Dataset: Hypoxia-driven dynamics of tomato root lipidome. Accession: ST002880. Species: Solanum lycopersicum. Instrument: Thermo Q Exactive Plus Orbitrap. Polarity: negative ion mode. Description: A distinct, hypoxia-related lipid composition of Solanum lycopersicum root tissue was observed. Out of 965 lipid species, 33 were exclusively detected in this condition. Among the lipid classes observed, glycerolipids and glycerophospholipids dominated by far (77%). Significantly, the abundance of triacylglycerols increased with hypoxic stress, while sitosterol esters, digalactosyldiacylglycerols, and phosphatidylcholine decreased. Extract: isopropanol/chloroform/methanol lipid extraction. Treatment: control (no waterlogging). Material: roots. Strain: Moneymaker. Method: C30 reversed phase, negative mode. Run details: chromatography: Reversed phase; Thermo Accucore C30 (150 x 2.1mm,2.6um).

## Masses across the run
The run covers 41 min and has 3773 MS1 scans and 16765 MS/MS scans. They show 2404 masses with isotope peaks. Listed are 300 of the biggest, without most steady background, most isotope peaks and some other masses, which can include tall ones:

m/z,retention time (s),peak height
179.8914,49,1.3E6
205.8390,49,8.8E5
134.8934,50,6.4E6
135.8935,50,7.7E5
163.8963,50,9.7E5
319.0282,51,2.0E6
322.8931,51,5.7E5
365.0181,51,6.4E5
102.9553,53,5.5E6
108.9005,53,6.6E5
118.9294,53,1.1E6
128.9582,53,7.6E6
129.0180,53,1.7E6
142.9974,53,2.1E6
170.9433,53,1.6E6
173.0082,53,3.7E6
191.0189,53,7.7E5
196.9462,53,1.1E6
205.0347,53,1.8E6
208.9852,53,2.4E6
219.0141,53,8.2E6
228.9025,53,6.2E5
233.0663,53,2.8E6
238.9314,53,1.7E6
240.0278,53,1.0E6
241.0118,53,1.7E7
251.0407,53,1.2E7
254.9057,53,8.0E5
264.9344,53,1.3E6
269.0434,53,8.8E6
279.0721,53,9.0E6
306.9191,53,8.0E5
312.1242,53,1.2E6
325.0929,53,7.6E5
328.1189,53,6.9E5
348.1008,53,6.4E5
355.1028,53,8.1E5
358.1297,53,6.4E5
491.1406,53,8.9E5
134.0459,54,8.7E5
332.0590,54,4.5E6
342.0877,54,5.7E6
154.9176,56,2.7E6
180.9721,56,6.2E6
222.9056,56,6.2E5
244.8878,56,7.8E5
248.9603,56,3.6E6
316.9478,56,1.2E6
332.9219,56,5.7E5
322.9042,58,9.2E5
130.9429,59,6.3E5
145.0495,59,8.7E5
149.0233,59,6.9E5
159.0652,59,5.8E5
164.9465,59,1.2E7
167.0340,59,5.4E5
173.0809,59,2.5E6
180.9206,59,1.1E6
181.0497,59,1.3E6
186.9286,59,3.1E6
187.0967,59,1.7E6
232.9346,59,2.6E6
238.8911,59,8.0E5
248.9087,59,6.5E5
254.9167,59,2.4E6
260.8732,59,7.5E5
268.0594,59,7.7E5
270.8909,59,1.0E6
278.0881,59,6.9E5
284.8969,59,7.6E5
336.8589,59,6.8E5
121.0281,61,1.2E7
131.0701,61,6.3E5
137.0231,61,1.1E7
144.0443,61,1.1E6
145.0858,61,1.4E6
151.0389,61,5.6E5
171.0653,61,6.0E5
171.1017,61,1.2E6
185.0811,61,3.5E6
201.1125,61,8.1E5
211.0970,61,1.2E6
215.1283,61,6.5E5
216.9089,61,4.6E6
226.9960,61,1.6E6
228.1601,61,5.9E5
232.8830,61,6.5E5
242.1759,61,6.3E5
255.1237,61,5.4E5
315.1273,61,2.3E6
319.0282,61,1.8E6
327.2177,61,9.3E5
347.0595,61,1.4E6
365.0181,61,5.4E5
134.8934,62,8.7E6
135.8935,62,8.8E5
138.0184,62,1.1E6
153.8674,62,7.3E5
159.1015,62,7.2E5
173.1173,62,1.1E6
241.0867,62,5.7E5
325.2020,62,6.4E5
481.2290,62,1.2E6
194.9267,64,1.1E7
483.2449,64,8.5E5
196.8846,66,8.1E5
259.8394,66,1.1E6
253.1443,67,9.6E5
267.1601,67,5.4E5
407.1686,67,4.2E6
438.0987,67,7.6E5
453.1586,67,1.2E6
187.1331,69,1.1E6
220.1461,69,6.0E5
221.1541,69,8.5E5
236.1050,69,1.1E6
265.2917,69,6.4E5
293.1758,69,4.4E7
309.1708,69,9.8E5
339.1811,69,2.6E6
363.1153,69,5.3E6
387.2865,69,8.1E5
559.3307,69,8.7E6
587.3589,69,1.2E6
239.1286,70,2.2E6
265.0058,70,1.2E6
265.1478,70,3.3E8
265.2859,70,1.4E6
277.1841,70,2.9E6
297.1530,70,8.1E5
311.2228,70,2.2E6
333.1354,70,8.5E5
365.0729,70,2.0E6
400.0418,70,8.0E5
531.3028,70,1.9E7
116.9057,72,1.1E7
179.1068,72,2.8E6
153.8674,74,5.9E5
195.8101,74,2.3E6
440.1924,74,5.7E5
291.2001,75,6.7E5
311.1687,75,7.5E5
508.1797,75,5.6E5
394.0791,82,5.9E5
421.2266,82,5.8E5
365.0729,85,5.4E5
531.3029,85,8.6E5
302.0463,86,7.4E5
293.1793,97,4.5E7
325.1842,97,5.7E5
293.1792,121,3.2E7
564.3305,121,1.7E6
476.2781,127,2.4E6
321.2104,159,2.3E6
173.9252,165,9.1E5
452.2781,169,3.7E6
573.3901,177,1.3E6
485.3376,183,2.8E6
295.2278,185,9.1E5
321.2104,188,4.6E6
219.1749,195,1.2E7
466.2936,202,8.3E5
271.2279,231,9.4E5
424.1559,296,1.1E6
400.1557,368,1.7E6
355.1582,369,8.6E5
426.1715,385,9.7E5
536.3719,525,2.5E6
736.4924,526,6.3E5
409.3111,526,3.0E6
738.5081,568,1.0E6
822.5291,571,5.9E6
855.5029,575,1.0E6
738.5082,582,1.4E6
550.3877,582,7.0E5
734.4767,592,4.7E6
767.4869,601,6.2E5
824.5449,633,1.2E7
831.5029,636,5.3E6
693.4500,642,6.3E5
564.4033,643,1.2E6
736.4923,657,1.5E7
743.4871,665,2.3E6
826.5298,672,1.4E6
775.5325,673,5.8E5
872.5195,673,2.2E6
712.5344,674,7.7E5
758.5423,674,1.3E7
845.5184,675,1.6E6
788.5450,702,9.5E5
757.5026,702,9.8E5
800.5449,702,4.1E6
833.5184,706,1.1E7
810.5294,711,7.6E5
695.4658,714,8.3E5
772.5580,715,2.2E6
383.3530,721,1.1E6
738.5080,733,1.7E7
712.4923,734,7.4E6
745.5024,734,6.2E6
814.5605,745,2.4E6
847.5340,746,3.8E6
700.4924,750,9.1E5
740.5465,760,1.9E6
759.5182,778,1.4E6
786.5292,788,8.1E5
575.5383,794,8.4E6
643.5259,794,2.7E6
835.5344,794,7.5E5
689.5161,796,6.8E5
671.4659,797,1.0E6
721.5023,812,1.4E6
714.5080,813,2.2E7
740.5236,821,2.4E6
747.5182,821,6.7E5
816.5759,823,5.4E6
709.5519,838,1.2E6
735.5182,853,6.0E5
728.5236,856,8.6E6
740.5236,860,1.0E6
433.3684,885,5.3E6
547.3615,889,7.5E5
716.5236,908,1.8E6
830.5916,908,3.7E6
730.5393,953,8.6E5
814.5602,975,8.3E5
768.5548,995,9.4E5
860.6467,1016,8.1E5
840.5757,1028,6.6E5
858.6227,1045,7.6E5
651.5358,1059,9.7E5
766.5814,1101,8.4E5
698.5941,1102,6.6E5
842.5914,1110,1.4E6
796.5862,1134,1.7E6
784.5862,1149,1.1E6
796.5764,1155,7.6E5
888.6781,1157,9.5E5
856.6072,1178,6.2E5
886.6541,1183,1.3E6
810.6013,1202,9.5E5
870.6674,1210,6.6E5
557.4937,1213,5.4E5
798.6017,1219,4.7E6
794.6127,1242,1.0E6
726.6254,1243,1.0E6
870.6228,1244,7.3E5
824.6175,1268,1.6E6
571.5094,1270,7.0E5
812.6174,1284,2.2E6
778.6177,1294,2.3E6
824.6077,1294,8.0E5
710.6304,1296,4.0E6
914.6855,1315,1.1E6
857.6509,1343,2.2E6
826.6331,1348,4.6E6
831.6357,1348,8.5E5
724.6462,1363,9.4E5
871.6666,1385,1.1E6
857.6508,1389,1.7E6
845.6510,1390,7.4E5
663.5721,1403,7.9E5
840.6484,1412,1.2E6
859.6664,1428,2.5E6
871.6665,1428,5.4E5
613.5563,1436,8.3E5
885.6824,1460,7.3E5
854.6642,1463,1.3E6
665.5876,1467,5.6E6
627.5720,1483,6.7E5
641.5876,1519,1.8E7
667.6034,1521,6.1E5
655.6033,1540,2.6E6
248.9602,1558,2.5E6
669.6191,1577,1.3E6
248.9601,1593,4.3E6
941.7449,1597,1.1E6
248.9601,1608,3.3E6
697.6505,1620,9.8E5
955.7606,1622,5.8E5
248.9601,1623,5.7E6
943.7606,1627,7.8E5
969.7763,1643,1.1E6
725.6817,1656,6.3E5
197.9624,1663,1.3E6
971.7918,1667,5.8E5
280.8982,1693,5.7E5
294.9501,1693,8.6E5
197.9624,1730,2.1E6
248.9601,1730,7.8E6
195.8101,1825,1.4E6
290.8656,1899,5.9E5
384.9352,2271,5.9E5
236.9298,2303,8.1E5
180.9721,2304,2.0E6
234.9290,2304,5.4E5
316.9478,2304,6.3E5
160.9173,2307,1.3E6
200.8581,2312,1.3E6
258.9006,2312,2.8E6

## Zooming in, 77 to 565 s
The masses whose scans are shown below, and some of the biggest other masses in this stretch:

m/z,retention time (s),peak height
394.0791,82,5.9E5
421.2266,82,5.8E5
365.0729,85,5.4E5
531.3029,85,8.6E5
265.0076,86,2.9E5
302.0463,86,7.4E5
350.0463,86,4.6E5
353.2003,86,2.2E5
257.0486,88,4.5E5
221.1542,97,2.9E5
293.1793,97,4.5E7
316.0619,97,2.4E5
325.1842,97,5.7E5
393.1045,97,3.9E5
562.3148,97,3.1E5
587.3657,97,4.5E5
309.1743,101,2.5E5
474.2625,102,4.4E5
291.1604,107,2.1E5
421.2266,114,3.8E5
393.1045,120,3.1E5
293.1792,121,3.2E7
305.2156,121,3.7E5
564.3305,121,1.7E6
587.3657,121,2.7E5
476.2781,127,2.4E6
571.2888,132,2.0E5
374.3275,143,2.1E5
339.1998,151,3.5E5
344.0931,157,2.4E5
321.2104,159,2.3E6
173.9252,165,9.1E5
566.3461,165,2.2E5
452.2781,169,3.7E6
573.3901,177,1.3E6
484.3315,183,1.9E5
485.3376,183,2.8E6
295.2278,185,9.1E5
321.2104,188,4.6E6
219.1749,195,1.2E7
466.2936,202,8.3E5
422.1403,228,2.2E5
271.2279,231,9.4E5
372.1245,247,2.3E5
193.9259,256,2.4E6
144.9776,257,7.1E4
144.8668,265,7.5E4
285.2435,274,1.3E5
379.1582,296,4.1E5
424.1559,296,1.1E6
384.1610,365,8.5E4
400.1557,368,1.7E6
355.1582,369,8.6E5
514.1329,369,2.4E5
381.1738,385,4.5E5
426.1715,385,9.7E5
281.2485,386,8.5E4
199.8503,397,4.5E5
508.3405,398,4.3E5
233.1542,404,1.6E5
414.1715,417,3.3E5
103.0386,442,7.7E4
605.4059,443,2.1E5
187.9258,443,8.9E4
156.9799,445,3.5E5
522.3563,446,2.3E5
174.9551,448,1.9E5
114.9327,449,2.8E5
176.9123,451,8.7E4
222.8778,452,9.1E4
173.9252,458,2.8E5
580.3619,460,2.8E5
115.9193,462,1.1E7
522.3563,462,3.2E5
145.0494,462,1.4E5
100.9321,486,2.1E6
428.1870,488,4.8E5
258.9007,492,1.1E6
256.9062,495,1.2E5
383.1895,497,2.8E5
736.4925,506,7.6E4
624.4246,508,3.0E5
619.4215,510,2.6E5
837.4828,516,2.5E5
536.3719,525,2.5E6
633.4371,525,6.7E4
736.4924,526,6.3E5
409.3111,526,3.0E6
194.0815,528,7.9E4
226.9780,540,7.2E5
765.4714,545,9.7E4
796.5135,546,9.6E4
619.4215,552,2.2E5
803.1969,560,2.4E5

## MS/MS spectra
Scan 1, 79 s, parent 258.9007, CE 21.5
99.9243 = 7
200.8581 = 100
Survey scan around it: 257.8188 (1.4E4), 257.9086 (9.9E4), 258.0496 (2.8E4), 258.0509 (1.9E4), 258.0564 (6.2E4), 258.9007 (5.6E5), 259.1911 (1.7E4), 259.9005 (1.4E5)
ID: Reads as inorganic or metal-containing ion. A better scan would help confirm this.

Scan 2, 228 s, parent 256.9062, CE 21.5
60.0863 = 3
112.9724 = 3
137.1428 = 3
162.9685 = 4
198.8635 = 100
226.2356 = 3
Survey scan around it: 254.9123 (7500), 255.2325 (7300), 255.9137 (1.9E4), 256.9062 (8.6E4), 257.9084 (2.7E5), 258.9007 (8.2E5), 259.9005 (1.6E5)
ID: Reads as inorganic or metal-containing ion.

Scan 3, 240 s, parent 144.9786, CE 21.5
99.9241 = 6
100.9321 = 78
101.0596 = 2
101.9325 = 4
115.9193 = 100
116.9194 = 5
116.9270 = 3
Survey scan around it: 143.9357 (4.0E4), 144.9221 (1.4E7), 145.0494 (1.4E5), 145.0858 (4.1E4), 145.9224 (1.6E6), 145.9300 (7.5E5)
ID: Reads as inorganic or metal-containing ion. The spectrum may be mixed.

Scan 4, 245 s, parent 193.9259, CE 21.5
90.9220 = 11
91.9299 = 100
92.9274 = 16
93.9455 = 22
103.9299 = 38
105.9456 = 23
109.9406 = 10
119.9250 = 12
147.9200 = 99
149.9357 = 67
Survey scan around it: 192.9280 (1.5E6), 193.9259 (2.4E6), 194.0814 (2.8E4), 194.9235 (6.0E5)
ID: Reads as inorganic or metal-containing ion.

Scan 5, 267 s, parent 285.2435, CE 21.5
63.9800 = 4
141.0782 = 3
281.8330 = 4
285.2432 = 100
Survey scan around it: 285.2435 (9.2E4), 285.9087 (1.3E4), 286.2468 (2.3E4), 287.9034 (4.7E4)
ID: Best ion formula, uncertain: C17H33O3-. A better scan would help confirm this.

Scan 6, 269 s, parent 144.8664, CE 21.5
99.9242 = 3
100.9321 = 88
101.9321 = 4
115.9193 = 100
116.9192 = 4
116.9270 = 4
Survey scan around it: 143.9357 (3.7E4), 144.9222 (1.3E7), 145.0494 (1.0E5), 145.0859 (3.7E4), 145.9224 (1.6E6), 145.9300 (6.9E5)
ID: Reads as inorganic or metal-containing ion. The spectrum may be mixed.

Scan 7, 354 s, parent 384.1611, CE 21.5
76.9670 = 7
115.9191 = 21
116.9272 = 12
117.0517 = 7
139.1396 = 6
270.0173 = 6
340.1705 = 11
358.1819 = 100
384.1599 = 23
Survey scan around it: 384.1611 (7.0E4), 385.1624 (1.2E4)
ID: Reads as iron adduct ion (FeC18H32O5-).

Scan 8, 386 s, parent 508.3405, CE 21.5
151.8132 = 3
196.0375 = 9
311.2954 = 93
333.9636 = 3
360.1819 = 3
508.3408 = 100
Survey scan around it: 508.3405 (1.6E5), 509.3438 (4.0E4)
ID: Level 3: LPE 20:0 | C25H52NO7P | [M-H]-. The spectrum gives chain length, not branching or attachment site.
Peaks: m/z 196.0375 C5H11NO5P-; m/z 311.2954 C20H39O2-; m/z 508.3408 C25H51NO7P- precursor

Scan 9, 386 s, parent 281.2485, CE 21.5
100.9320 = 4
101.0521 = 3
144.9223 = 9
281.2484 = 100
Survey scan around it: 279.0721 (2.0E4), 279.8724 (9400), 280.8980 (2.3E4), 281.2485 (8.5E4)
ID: Best ion formula, uncertain: C18H33O2-.

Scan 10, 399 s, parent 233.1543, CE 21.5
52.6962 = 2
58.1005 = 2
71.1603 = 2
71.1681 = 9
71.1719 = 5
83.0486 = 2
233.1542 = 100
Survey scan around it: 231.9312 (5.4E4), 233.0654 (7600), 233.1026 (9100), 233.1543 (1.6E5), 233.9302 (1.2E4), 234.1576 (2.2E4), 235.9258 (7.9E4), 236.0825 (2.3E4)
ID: Best ion formula, uncertain: C15H21O2-. Possibly formed in the source.

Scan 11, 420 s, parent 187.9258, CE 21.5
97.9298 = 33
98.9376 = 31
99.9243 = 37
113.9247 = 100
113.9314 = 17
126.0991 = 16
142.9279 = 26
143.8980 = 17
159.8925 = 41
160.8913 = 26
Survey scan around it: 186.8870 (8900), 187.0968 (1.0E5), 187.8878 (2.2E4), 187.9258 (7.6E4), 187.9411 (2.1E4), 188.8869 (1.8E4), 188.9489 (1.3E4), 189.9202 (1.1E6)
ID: Reads as inorganic or metal-containing ion.

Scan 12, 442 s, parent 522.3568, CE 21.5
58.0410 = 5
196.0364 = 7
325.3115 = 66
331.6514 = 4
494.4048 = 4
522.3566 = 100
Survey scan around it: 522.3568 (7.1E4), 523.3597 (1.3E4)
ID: lysophosphatidylethanolamine; LPE 21:0; C26H54NO7P; [M-H]-. The spectrum gives chain length, not branching or attachment site.
Peaks: m/z 325.3115 C21H41O2-; m/z 522.3566 C26H53NO7P- precursor

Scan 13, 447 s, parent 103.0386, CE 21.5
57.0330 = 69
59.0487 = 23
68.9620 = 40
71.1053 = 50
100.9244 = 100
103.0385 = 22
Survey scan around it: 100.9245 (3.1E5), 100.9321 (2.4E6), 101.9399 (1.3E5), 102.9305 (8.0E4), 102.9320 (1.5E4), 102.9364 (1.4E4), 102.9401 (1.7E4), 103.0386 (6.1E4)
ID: Neutral losses: CH2O2 to 57.0330. Formula: undetermined. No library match. The spectrum may be mixed.

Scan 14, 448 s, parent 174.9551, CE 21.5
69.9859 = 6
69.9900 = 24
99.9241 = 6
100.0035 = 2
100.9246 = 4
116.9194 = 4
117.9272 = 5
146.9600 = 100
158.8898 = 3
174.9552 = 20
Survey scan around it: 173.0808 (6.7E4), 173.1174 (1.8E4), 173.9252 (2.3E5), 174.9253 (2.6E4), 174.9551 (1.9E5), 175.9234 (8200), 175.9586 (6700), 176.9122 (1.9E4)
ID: Reads as inorganic or metal-containing ion.

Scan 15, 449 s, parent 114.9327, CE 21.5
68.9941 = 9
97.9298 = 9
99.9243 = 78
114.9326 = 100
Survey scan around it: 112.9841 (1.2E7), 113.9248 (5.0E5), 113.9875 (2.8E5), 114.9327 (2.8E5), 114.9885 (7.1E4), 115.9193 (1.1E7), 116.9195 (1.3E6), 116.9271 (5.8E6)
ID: Reads as inorganic or metal-containing ion. A better scan would help confirm this.

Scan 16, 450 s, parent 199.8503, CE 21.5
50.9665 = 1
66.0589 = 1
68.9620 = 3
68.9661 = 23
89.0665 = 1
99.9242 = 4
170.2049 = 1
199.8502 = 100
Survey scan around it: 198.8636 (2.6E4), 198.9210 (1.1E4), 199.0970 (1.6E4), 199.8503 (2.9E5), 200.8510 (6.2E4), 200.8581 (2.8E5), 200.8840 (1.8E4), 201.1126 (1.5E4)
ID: Reads as inorganic or metal-containing ion.

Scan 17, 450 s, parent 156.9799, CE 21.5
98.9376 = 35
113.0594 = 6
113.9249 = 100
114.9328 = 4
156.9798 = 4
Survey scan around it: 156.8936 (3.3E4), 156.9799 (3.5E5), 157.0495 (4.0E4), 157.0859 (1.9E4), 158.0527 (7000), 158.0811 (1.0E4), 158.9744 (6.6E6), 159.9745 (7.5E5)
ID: Reads as inorganic or metal-containing ion.

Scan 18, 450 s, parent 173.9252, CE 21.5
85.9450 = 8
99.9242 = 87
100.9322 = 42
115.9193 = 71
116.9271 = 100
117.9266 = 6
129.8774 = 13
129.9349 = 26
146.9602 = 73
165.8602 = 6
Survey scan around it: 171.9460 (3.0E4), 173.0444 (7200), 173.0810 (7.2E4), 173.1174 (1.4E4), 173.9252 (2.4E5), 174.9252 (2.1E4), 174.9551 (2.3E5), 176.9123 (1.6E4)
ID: Reads as inorganic or metal-containing ion.

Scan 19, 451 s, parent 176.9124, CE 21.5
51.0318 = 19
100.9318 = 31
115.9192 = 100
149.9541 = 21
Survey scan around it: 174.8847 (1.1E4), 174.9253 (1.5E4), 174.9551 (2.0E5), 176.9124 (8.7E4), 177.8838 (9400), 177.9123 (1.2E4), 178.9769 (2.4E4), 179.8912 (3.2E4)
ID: Reads as inorganic or metal-containing ion.

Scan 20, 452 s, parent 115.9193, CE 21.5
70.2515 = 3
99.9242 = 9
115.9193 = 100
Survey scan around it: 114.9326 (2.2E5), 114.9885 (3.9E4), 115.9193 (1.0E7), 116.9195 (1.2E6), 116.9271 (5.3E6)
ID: Reads as inorganic or metal-containing ion. A better scan would help confirm this.

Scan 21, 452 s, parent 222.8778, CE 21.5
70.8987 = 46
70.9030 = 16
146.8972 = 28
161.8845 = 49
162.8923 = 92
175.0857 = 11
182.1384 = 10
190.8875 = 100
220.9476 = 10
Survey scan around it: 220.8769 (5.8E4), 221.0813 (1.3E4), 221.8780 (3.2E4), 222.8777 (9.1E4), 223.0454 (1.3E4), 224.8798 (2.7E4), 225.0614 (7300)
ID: Reads as inorganic or metal-containing ion.

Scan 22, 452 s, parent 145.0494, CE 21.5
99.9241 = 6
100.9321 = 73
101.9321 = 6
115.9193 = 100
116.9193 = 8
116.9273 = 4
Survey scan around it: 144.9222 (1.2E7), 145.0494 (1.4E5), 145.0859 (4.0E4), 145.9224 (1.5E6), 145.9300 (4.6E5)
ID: Reads as inorganic or metal-containing ion. The spectrum may be mixed.

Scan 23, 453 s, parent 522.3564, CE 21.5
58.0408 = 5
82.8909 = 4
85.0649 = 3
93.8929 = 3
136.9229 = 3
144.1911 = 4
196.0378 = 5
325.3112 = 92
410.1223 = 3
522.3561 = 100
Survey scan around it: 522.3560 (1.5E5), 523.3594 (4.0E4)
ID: Fragments are those of a lysophosphatidylethanolamine. Mass fits LPE 21:0, C26H54NO7P, as [M-H]-. The spectrum gives chain length, not branching or attachment site.
Peaks: m/z 196.0378 C5H11NO5P-; m/z 325.3112 C21H41O2-; m/z 522.3561 C26H53NO7P- precursor

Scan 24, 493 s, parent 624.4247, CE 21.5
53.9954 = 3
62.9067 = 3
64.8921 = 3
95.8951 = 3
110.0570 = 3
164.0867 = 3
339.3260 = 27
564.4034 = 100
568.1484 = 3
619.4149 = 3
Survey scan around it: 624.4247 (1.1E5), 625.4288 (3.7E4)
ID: Level 3: LPC 22:0 | C30H62NO7P | [M+HCOO]-. The spectrum gives chain length, not branching or attachment site.
Peaks: m/z 339.3260 C22H43O2-; m/z 564.4034 C29H59NO7P- (C2H4O2 lost)

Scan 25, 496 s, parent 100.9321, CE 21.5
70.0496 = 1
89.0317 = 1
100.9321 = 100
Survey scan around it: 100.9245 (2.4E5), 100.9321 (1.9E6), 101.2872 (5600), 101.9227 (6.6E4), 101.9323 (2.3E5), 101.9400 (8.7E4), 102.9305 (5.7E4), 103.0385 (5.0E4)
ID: Reads as inorganic or metal-containing ion. A better scan would help confirm this.

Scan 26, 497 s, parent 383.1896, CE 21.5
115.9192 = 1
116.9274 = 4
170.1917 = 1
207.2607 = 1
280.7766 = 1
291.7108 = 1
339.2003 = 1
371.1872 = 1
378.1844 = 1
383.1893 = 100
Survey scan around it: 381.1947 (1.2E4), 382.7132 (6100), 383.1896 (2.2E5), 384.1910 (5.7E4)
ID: Reads as iron adduct ion (FeC16H38NO3Cl-).

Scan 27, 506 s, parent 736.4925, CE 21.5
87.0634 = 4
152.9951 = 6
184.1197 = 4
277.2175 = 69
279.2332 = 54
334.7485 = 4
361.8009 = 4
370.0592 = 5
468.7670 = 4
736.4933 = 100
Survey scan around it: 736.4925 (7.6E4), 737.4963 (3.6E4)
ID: Likely formula C41H72NO8P ([M-H]-, ion C41H71NO8P-). Class: Glycerophospholipids.
Peaks: m/z 152.9951 C3H6O5P-; m/z 277.2175 C18H29O2-; m/z 279.2332 C18H31O2-; m/z 736.4933 C41H71NO8P- precursor

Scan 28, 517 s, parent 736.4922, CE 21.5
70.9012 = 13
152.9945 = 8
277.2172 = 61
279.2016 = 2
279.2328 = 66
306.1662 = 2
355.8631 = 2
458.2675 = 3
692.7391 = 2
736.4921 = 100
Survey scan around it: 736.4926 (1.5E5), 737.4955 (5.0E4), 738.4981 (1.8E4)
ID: Likely formula C41H72NO8P ([M-H]-, ion C41H71NO8P-). Class: Glycerophospholipids.
Peaks: m/z 277.2172 C18H29O2-; m/z 279.2328 C18H31O2-; m/z 458.2675 C23H41NO6P-; m/z 736.4921 C41H71NO8P- precursor

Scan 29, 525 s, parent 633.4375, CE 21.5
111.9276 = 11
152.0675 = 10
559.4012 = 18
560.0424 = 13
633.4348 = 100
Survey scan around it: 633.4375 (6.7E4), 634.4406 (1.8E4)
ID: Best ion formula, uncertain: C37H61O8-. A better scan would help confirm this.

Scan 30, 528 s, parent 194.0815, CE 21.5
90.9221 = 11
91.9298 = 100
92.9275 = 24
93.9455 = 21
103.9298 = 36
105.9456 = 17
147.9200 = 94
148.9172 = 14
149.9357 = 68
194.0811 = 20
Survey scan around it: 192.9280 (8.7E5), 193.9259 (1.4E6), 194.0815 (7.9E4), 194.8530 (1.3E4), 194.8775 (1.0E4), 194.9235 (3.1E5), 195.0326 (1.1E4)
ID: Reads as inorganic or metal-containing ion. The spectrum may be mixed.

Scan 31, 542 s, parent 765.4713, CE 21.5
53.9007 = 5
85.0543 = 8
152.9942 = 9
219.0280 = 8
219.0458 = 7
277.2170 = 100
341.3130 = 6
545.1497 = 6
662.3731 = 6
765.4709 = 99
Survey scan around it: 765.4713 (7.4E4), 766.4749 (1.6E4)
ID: Fragments are those of a phosphatidylglycerol (or its isomer BMP). Mass fits PG 18:3_18:3, C42H71O10P, as [M-H]-. Chain lengths come from the fragments; sn-positions and double-bond positions are open.
Peaks: m/z 219.0280 C4H12O8P-; m/z 277.2170 C18H29O2-; m/z 765.4709 C42H70O10P- precursor

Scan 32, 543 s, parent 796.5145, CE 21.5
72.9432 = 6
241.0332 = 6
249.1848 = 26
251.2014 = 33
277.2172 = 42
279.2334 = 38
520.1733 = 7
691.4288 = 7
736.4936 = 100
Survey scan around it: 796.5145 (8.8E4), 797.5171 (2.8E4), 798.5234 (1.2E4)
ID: Level 3: PC 34:5 | C42H74NO8P | [M+HCOO]-. Sum composition; the individual chains are not resolved.
Peaks: m/z 251.2014 C16H27O2-; m/z 277.2172 C18H29O2-; m/z 279.2334 C18H31O2-; m/z 736.4936 C41H71NO8P- (C2H4O2 lost)

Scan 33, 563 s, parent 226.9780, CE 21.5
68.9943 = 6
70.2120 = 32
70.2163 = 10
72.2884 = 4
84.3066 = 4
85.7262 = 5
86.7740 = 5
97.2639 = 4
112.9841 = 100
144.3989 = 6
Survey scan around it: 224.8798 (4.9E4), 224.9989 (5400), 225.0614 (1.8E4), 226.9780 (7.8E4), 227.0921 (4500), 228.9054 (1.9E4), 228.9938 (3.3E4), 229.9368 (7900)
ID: Reads as inorganic or metal-containing ion. A better scan would help confirm this.

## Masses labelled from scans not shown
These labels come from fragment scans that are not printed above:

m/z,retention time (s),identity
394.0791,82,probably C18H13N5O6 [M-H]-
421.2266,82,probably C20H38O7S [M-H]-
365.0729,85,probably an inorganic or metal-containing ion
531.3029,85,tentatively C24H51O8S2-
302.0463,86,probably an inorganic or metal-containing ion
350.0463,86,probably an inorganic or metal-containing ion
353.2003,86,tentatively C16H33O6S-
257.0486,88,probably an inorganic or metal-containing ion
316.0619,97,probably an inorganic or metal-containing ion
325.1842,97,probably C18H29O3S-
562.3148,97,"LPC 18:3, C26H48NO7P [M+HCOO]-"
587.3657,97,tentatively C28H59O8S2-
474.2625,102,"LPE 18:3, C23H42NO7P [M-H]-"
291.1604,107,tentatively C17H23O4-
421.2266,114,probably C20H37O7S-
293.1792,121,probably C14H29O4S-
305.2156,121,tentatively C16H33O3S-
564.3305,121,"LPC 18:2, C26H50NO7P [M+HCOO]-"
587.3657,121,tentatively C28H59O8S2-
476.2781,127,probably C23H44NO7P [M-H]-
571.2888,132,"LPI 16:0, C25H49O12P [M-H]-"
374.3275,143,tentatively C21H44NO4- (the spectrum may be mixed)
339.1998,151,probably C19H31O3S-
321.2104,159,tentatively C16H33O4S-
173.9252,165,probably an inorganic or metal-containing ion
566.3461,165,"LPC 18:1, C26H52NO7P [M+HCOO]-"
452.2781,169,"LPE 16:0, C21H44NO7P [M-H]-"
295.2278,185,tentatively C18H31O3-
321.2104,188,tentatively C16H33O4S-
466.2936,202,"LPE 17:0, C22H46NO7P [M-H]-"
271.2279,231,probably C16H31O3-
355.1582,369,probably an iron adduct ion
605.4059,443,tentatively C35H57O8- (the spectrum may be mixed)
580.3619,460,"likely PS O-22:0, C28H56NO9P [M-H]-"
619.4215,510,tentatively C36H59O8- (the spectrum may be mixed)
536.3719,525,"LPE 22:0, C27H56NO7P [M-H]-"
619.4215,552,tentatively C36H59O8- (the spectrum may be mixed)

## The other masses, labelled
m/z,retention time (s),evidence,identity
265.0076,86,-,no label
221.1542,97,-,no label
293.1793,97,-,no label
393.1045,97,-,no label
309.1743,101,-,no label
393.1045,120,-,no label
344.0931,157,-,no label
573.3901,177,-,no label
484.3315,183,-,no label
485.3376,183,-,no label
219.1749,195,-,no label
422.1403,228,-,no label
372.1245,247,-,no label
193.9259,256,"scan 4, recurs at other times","probably an inorganic or metal-containing ion (perhaps background, or a peak's tail)"
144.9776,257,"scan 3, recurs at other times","probably an inorganic or metal-containing ion (perhaps background, or a peak's tail)"
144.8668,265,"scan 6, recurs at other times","probably an inorganic or metal-containing ion (perhaps background, or a peak's tail)"
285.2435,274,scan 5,tentatively C17H33O3-
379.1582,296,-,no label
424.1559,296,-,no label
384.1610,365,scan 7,probably an iron adduct ion
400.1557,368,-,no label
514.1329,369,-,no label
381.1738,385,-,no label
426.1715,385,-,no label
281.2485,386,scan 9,tentatively C18H33O2-
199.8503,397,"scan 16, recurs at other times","probably an inorganic or metal-containing ion (perhaps background, or a peak's tail)"
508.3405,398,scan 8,"LPE 20:0, C25H52NO7P [M-H]-"
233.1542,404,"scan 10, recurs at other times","tentatively C15H21O2- (perhaps background, or a peak's tail)"
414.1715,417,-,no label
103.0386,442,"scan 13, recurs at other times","no label (perhaps background, or a peak's tail)"
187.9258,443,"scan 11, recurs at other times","probably an inorganic or metal-containing ion (perhaps background, or a peak's tail)"
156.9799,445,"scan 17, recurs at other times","probably an inorganic or metal-containing ion (perhaps background, or a peak's tail)"
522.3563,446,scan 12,"LPE 21:0, C26H54NO7P [M-H]-"
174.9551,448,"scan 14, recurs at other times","probably an inorganic or metal-containing ion (perhaps background, or a peak's tail)"
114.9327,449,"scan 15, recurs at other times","probably an inorganic or metal-containing ion (perhaps background, or a peak's tail)"
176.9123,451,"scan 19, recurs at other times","probably an inorganic or metal-containing ion (perhaps background, or a peak's tail)"
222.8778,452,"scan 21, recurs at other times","probably an inorganic or metal-containing ion (perhaps background, or a peak's tail)"
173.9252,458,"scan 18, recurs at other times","probably an inorganic or metal-containing ion (perhaps background, or a peak's tail)"
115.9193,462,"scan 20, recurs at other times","probably an inorganic or metal-containing ion (perhaps background, or a peak's tail)"
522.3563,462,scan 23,"LPE 21:0, C26H54NO7P [M-H]-"
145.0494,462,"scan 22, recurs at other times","probably an inorganic or metal-containing ion (perhaps background, or a peak's tail)"
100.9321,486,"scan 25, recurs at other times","probably an inorganic or metal-containing ion (perhaps background, or a peak's tail)"
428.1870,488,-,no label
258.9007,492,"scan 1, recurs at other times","probably an inorganic or metal-containing ion (perhaps background, or a peak's tail)"
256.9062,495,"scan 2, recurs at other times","probably an inorganic or metal-containing ion (perhaps background, or a peak's tail)"
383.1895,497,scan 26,probably an iron adduct ion
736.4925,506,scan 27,probably C41H72NO8P [M-H]-
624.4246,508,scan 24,"LPC 22:0, C30H62NO7P [M+HCOO]-"
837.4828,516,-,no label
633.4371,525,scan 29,tentatively C37H61O8-
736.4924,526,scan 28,probably C41H72NO8P [M-H]-
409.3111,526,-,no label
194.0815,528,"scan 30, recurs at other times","probably an inorganic or metal-containing ion (perhaps background, or a peak's tail)"
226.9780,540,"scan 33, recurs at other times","probably an inorganic or metal-containing ion (perhaps background, or a peak's tail)"
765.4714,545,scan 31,"PG 18:3_18:3 or its isomer BMP, C42H71O10P [M-H]-"
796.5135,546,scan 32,"PC 34:5, C42H74NO8P [M+HCOO]-"
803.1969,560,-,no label